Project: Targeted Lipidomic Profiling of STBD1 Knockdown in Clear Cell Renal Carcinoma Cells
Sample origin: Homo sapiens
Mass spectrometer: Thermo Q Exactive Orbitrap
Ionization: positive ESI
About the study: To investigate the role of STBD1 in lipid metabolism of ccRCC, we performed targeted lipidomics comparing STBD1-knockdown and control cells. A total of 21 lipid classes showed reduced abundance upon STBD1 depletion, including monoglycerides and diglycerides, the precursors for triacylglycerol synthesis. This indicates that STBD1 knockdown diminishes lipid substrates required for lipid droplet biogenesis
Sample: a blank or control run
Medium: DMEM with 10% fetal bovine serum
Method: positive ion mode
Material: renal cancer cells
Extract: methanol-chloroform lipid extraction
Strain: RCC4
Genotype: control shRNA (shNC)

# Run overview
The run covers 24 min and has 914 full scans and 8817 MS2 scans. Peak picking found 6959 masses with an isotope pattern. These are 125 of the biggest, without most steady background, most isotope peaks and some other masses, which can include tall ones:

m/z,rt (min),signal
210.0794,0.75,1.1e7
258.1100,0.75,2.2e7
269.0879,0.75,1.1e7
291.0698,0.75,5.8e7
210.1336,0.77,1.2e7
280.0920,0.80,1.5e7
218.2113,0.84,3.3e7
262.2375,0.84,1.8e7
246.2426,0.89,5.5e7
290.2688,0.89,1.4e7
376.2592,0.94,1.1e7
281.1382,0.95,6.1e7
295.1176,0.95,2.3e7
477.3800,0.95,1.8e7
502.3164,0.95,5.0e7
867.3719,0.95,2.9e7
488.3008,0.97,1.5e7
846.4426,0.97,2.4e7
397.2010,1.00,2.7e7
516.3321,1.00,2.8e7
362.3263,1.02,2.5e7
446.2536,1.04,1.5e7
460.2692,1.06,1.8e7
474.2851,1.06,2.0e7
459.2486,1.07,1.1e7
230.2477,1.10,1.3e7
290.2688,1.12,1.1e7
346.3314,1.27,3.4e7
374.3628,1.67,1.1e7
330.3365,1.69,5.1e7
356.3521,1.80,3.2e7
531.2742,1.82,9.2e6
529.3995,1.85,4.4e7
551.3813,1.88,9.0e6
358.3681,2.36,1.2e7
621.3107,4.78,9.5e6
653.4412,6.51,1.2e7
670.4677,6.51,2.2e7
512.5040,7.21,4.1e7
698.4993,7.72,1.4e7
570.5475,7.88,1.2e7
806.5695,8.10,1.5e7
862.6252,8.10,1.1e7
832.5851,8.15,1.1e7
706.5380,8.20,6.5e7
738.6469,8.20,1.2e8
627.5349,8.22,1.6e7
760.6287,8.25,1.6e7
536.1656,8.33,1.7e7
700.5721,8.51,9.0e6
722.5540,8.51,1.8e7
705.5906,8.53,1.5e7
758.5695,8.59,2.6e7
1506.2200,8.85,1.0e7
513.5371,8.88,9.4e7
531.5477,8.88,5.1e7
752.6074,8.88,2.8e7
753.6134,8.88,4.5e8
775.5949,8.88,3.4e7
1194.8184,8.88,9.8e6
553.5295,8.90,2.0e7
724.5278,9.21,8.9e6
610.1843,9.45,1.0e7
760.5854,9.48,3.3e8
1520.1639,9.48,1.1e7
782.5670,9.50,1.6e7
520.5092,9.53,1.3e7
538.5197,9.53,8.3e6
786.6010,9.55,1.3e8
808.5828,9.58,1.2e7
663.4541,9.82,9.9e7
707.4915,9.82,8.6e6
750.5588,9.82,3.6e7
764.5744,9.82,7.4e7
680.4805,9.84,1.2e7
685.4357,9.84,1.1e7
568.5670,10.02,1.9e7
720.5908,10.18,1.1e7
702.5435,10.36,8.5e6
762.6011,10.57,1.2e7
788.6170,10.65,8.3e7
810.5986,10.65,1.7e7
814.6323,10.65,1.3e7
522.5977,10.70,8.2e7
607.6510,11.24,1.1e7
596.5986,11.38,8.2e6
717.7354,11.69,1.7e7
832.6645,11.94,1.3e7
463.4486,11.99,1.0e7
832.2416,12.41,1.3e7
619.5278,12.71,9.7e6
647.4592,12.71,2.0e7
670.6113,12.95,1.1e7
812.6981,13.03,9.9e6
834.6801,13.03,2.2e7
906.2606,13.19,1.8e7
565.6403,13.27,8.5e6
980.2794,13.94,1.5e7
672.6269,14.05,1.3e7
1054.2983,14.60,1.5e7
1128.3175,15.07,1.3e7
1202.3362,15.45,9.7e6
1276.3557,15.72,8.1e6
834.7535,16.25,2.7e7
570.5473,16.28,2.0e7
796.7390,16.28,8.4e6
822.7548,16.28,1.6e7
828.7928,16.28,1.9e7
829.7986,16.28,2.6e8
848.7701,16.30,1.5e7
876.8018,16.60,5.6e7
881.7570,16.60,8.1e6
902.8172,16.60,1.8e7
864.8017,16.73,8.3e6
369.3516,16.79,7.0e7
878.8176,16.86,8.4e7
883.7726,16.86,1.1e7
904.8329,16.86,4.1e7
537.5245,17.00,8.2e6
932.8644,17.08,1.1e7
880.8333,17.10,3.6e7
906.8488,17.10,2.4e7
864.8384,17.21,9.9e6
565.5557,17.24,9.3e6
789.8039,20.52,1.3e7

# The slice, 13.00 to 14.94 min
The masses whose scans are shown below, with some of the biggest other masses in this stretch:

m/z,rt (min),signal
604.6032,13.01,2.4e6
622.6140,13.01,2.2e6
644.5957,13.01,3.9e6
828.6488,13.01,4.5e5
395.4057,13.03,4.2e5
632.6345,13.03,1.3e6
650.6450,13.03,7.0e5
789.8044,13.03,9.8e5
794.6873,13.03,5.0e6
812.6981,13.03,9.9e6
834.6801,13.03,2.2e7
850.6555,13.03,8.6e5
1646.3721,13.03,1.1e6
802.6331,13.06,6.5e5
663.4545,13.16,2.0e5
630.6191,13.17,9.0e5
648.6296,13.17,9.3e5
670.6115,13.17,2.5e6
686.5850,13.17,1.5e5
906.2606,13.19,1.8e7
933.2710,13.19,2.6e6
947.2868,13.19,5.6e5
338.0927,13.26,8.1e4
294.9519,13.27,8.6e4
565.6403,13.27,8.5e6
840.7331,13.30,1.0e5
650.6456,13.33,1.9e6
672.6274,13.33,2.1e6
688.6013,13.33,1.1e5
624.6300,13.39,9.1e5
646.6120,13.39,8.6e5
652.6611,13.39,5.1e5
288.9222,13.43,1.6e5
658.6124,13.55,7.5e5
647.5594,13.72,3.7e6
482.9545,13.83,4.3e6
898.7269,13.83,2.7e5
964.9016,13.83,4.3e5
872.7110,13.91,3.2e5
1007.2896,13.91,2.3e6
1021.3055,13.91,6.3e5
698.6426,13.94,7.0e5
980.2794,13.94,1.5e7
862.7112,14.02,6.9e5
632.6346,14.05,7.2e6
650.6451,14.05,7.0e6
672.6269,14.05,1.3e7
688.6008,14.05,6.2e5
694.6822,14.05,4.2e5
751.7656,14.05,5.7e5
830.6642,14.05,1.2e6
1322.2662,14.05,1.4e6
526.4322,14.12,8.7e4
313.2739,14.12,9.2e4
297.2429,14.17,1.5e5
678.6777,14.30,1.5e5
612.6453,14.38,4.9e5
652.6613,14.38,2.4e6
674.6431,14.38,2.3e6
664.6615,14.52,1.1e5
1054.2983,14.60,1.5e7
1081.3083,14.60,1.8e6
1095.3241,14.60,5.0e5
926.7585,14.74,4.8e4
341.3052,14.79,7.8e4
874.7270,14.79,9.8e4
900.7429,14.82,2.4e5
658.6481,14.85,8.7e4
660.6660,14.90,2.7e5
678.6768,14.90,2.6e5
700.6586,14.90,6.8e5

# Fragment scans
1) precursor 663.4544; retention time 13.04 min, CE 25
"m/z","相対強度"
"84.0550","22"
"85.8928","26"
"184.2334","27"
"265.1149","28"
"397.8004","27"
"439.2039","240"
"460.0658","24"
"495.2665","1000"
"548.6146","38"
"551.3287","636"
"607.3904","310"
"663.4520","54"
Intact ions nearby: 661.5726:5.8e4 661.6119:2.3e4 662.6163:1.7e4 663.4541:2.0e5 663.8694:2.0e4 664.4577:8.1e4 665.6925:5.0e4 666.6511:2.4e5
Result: Likely Tris(2,4-di-tert-butylphenyl)phosphate, CC(C)(C)c1ccc(OP(=O)(Oc2ccc(C(C)(C)C)cc2C(C)(C)C)Oc2ccc(C(C)(C)C)cc2C(C)(C)C)c(C(C)(C)C)c1 (C42H63O4P, [M+H]+).

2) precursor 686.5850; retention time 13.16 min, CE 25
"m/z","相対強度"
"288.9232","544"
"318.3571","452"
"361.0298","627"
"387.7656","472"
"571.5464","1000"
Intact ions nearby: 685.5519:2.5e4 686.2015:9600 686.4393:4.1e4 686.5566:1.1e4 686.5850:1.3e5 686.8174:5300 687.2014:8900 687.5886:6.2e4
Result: Ion formula C42H81KNO3+; adduct and structure open. Another ion of the same compound would help confirm this.

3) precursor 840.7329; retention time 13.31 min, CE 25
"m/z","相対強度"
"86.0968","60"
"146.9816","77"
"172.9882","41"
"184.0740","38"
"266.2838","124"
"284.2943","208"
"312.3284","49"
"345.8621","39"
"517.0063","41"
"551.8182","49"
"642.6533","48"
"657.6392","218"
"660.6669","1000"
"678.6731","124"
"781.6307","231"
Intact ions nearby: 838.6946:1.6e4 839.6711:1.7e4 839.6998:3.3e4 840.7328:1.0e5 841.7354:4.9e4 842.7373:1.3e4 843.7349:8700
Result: A weak lead: HexCer 44:1;O2, C50H97NO8, [M+H]+.
Peak assignments:
- 678.6731: C48H86O+•
- 660.6669: C44H86NO2+
- 312.3284: C20H42NO+
- 86.0968: C5H12N+

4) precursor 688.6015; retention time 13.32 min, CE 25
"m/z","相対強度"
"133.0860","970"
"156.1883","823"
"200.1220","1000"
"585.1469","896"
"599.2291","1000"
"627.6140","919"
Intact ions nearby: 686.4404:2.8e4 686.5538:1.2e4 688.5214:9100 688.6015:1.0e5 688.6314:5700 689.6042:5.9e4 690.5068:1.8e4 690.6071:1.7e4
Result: Ion formula C42H83KNO3+; adduct and structure open. Another ion of the same compound would help confirm this.

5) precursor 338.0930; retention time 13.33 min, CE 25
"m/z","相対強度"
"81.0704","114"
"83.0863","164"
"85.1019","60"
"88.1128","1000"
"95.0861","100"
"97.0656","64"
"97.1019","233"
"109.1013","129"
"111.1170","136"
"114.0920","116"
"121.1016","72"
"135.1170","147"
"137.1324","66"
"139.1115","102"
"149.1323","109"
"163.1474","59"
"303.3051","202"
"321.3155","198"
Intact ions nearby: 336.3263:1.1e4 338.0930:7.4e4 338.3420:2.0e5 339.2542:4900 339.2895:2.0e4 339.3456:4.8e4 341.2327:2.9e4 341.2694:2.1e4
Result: Small ions: 135.1170 C10H15+, 121.1016 C9H13+, 114.0920 C6H12NO+, 111.1170 C8H15+, 109.1013 C8H13+, 97.1019 C7H13+, 97.0656 C6H9O+, 95.0861 C7H11+, 88.1128 C5H14N+, 85.1019 C6H13+, 83.0863 C6H11+, 81.0704 C6H9+. The spectrum may be mixed.

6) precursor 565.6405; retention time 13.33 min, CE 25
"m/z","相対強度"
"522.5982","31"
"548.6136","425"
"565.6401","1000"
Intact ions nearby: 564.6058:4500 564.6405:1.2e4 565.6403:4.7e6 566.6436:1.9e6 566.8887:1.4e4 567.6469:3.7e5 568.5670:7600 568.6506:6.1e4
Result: Ion formula C38H81N2+; adduct and structure open.

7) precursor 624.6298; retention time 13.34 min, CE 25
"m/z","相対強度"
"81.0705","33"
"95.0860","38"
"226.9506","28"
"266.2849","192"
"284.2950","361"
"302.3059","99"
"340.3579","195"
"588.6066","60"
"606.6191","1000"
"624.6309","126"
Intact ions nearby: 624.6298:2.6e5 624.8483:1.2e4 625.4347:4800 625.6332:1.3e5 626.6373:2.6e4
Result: Ion formula C40H82NO3+; adduct and structure open.

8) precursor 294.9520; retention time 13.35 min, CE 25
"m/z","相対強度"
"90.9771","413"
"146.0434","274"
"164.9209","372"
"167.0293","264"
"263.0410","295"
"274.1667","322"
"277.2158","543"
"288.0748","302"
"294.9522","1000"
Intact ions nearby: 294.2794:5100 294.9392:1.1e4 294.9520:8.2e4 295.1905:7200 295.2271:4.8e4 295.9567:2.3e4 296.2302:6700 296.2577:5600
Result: Reads as inorganic or metal-containing ion. This scan alone may not settle the call.

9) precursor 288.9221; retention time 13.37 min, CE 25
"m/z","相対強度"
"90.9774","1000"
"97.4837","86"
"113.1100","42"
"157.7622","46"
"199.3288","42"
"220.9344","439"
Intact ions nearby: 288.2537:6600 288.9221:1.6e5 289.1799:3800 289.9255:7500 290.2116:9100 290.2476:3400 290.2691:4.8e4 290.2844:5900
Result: Reads as inorganic or metal-containing ion. This scan alone may not settle the call.

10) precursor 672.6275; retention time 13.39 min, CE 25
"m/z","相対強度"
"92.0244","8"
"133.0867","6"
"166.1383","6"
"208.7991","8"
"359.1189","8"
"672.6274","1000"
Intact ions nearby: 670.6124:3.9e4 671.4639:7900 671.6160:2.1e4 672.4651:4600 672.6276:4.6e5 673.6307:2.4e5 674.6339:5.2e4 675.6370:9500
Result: Appears at about the same time as scan 4, and together they fit one molecule, C42H83NO3, as [M+K]+ there and [M+Na]+ here. That would make the ion C42H83NNaO3+.

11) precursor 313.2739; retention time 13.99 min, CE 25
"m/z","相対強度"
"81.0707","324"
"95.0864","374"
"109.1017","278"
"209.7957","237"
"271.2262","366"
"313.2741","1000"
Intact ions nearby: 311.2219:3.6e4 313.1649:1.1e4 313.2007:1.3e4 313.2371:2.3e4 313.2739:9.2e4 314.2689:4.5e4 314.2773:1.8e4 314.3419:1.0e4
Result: Ion formula C19H37O3+; adduct and structure open. Possibly formed in the source.
Peak assignments:
- 313.2741: C19H37O3+ precursor
- 109.1017: C8H13+
- 95.0864: C7H11+
- 81.0707: C6H9+

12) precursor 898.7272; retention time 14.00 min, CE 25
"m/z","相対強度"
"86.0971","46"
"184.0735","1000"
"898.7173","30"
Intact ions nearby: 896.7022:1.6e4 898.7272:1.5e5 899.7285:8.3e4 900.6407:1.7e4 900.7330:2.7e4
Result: Ion C52H101NO8P+, likely [M+H]+ of C52H100NO8P; structure open. Class: Glycerophospholipids.
Peak assignments:
- 184.0735: C5H15NO4P+
- 86.0971: C5H12N+

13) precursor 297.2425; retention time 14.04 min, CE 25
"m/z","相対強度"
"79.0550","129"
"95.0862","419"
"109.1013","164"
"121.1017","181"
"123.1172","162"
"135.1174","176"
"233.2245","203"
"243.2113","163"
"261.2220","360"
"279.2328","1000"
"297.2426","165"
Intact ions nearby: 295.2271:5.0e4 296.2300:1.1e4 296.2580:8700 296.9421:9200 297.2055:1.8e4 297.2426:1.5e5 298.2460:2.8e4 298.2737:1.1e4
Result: Ion formula C18H33O3+; adduct and structure open.
Peak assignments:
- 297.2426: C18H33O3+ precursor
- 279.2328: C18H31O2+ (loss of H2O)
- 261.2220: C18H29O+ (loss of 2 H2O)
- 243.2113: C18H27+ (loss of 3 H2O)
- 135.1174: C10H15+
- 123.1172: C9H15+
- 121.1017: C9H13+
- 109.1013: C8H13+
- 95.0862: C7H11+
- 79.0550: C6H7+

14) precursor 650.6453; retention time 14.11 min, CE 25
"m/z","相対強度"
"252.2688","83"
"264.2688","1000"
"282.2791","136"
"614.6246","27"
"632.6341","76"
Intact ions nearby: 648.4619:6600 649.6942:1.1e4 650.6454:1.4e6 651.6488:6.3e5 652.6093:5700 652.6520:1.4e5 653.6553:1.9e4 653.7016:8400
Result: Cer 18:1;O2/24:0, C42H83NO3, [M+H]+; ceramide by its class-specific fragments.

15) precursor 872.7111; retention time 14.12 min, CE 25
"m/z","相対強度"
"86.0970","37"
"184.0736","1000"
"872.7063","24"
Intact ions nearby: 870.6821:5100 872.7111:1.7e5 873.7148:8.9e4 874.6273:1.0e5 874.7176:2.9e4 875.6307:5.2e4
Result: Level 3: PC 42:1 | C50H98NO8P | [M+H]+.
Peak assignments:
- 872.7063: C50H99NO8P+ precursor
- 184.0736: C5H15NO4P+

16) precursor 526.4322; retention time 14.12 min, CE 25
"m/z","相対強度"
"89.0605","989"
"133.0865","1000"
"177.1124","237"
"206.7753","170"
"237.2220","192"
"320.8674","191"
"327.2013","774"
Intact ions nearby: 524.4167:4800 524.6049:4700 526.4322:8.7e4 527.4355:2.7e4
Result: Ion C27H60NO8+, likely [M+NH4]+ of C27H56O8; structure open. Class: Organooxygen compounds.
Candidates for C27H56O8 [M+NH4]+, with the chance of each:
- 0.19 CCCCCCCCCCCCCOCCOCCOCCOCCOCCOCCOCCO
- 0.10 CCCCCCCCCCCC(C)OCCOCCOCCOCCOCCOCCOCCO (in silico)
- 0.71 other
Peak assignments:
- 237.2220: C16H29O+

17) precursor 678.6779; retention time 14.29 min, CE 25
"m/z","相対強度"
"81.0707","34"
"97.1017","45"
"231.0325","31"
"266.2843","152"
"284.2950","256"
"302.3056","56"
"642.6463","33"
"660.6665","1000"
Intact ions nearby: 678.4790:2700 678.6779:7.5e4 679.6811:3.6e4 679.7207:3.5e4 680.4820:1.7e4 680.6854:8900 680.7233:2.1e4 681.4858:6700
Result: Ion C44H88NO3+, likely [M+H]+ of C44H87NO3; structure open. Class: Sphingolipids.
Peak assignments:
- 660.6665: C44H86NO2+ (loss of H2O)
- 97.1017: C7H13+

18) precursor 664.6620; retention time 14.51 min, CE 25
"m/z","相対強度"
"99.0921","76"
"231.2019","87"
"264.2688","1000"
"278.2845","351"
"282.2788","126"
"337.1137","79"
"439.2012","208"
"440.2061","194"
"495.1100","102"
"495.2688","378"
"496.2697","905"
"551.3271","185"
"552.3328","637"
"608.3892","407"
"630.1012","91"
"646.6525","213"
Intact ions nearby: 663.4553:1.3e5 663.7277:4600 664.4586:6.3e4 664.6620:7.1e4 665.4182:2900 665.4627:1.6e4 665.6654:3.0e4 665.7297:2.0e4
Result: ceramide; Cer 43:1;O2; C43H85NO3; [M+H]+.
Peak assignments:
- 646.6525: C43H84NO2+ (loss of H2O)

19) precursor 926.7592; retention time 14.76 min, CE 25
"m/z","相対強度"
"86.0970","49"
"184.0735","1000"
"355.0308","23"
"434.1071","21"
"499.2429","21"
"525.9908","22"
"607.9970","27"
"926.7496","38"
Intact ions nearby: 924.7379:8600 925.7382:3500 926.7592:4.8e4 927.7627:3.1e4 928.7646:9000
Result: [M+H]+ of PC 46:2, C54H104NO8P (rule-based lipid annotation).
Peak assignments:
- 184.0735: C5H15NO4P+
- 86.0970: C5H12N+

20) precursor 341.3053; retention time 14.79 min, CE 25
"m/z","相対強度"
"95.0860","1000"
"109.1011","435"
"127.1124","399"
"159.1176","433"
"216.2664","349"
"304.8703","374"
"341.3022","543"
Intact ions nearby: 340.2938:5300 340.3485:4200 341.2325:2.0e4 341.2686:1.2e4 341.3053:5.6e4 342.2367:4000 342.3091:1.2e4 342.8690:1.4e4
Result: Ion formula C21H41O3+; adduct and structure open.
Peak assignments:
- 159.1176: C12H15+
- 127.1124: C8H15O+
- 109.1011: C8H13+
- 95.0860: C7H11+

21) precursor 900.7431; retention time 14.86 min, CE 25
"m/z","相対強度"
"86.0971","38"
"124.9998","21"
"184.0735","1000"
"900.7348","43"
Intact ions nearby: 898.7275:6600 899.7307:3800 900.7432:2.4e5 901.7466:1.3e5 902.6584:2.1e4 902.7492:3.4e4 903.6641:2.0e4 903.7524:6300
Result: Ion C52H103NO8P+, likely [M+H]+ of C52H102NO8P; structure open. Class: Glycerophospholipids.
Peak assignments:
- 184.0735: C5H15NO4P+

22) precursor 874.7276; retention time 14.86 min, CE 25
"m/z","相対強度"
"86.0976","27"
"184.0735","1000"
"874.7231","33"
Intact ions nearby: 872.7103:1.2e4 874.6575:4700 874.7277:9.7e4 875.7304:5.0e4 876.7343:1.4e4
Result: Lipid: PC 42:0 (C50H100NO8P, [M+H]+).
Peak assignments:
- 874.7231: C50H101NO8P+ precursor
- 184.0735: C5H15NO4P+

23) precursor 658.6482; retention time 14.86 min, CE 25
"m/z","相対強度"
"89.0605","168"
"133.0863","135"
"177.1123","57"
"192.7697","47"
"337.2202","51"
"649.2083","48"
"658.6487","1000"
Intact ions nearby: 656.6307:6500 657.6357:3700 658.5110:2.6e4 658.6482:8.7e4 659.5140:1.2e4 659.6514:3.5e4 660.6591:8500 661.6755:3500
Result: Ion C42H85NNaO2+, likely [M+Na]+ of C42H85NO2; structure open. Another ion of the same compound would help confirm this.

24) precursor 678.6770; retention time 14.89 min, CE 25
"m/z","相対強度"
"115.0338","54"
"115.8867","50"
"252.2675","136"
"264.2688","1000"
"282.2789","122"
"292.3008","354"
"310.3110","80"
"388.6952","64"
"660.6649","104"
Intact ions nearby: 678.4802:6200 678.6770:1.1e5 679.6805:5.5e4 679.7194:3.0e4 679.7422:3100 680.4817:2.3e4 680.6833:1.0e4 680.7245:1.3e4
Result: [M+H]+ of Cer 44:1;O2, C44H87NO3 (rule-based lipid annotation).
Peak assignments:
- 310.3110: C20H40NO+
- 292.3008: C20H38N+

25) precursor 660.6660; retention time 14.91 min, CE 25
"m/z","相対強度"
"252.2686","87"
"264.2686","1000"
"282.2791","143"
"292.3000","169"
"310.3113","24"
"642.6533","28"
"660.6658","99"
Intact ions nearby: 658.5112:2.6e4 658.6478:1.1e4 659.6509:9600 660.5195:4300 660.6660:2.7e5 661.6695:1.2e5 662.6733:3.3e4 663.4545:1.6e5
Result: Comes out with scan 24, and the two masses fit one molecule, C44H87NO3, as [M+H]+ there and [M+H-H2O]+ here. Lipid: Cer 18:1;O2/26:0 (C44H87NO3, [M+H-H2O]+).

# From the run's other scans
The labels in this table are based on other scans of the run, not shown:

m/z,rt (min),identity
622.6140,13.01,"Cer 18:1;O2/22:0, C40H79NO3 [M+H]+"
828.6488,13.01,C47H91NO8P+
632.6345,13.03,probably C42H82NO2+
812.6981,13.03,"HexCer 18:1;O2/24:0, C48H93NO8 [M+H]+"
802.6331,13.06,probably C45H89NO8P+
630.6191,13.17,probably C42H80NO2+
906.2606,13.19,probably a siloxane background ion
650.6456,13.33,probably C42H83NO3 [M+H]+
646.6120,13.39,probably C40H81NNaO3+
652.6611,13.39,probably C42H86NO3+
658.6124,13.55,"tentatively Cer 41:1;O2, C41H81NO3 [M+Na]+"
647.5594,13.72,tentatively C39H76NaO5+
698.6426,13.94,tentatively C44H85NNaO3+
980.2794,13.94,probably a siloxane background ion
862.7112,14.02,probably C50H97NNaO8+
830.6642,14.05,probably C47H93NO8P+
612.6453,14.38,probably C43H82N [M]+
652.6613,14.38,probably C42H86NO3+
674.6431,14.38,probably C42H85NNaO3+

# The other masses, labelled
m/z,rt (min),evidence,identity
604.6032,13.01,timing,probably [M+H-H2O]+ of the molecule that gives 622.6140 (Cer 18:1;O2/22:0)
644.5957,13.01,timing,probably [M+Na]+ of the molecule that gives 622.6140 (Cer 18:1;O2/22:0)
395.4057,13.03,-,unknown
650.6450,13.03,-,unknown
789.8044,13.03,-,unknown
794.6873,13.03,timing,probably [M+H-H2O]+ of the molecule that gives 812.6981 (HexCer 18:1;O2/24:0)
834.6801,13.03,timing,probably [M+Na]+ of the molecule that gives 812.6981 (HexCer 18:1;O2/24:0)
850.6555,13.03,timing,probably [M+K]+ of the molecule that gives 812.6981 (HexCer 18:1;O2/24:0)
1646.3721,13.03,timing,probably [2M+Na]+ of the molecule that gives 812.6981 (HexCer 18:1;O2/24:0)
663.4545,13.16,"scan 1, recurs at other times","likely Tris(2,4-di-tert-butylphenyl)phosphate, C42H63O4P [M+H]+, usually a lab contaminant (perhaps background, or a peak's tail)"
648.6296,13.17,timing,probably [M+H]+ of the molecule that gives 686.5850 (C42H81NO3)
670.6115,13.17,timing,probably [M+Na]+ of the molecule that gives 686.5850 (C42H81NO3)
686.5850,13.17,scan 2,"probably C42H81KNO3+, which with 648.6296 and 670.6115 fits [M+K]+ of C42H81NO3"
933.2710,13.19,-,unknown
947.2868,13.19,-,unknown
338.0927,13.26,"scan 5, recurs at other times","unknown (perhaps background, or a peak's tail)"
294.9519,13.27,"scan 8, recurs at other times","probably an inorganic or metal-containing ion (perhaps background, or a peak's tail)"
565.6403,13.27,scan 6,probably C38H81N2+
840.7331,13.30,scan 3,"tentatively HexCer 44:1;O2, C50H97NO8 [M+H]+"
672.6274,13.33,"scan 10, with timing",probably [M+Na]+ of the molecule that gives 650.6456 (C42H83NO3)
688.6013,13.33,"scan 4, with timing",probably [M+K]+ of the molecule that gives 650.6456 (C42H83NO3)
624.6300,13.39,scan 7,probably C40H82NO3+
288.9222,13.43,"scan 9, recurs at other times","probably an inorganic or metal-containing ion (perhaps background, or a peak's tail)"
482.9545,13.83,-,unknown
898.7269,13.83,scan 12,probably C52H100NO8P [M+H]+
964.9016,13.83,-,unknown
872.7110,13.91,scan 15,"PC 42:1, C50H98NO8P [M+H]+"
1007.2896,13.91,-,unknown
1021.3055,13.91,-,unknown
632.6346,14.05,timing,probably [M+H-H2O]+ of the molecule that gives 650.6451 (Cer 18:1;O2/24:0)
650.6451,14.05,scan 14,"Cer 18:1;O2/24:0, C42H83NO3 [M+H]+"
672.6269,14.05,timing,probably [M+Na]+ of the molecule that gives 650.6451 (Cer 18:1;O2/24:0)
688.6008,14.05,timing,probably [M+K]+ of the molecule that gives 650.6451 (Cer 18:1;O2/24:0)
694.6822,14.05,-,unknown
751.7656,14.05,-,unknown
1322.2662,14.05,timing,probably [2M+Na]+ of the molecule that gives 650.6451 (Cer 18:1;O2/24:0)
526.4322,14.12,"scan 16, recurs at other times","probably C27H56O8 [M+NH4]+ (perhaps background, or a peak's tail)"
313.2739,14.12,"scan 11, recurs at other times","C19H37O3+ (perhaps background, or a peak's tail)"
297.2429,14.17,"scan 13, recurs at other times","C18H33O3+ (perhaps background, or a peak's tail)"
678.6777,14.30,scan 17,probably C44H87NO3 [M+H]+
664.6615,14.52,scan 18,"Cer 43:1;O2, C43H85NO3 [M+H]+"
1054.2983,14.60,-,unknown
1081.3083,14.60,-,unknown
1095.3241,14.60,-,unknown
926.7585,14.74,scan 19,"PC 46:2, C54H104NO8P [M+H]+"
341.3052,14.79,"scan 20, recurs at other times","C21H41O3+ (perhaps background, or a peak's tail)"
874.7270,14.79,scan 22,"PC 42:0, C50H100NO8P [M+H]+"
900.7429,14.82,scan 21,probably C52H102NO8P [M+H]+
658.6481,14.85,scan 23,probably C42H85NO2 [M+Na]+
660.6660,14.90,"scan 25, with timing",probably [M+H-H2O]+ of the molecule that gives 678.6768 (Cer 44:1;O2)
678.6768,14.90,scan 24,"Cer 44:1;O2, C44H87NO3 [M+H]+"
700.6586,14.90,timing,probably [M+Na]+ of the molecule that gives 678.6768 (Cer 44:1;O2)

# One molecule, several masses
- At 13.01 min, 3 masses probably come from one molecule, Cer 18:1;O2/22:0 (C40H79NO3): 622.6140 [M+H]+, 644.5957 [M+Na]+ and 604.6032 [M+H-H2O]+.
- At 13.03 min, 5 masses probably come from one molecule, HexCer 18:1;O2/24:0 (C48H93NO8): 812.6981 [M+H]+, 834.6801 [M+Na]+, 850.6555 [M+K]+, 794.6873 [M+H-H2O]+ and 1646.3721 [2M+Na]+.
- At 13.17 min, 3 masses probably come from one molecule, C42H81NO3: 686.5850 [M+K]+, 648.6296 [M+H]+ and 670.6115 [M+Na]+.
- At 13.33 min, 3 masses probably come from one molecule, C42H83NO3: 650.6456 [M+H]+, 672.6274 [M+Na]+ and 688.6013 [M+K]+.
- At 14.05 min, 5 masses probably come from one molecule, Cer 18:1;O2/24:0 (C42H83NO3): 650.6451 [M+H]+, 672.6269 [M+Na]+, 688.6008 [M+K]+, 632.6346 [M+H-H2O]+ and 1322.2662 [2M+Na]+.
- At 14.90 min, 3 masses probably come from one molecule, Cer 44:1;O2 (C44H87NO3): 678.6768 [M+H]+, 700.6586 [M+Na]+ and 660.6660 [M+H-H2O]+.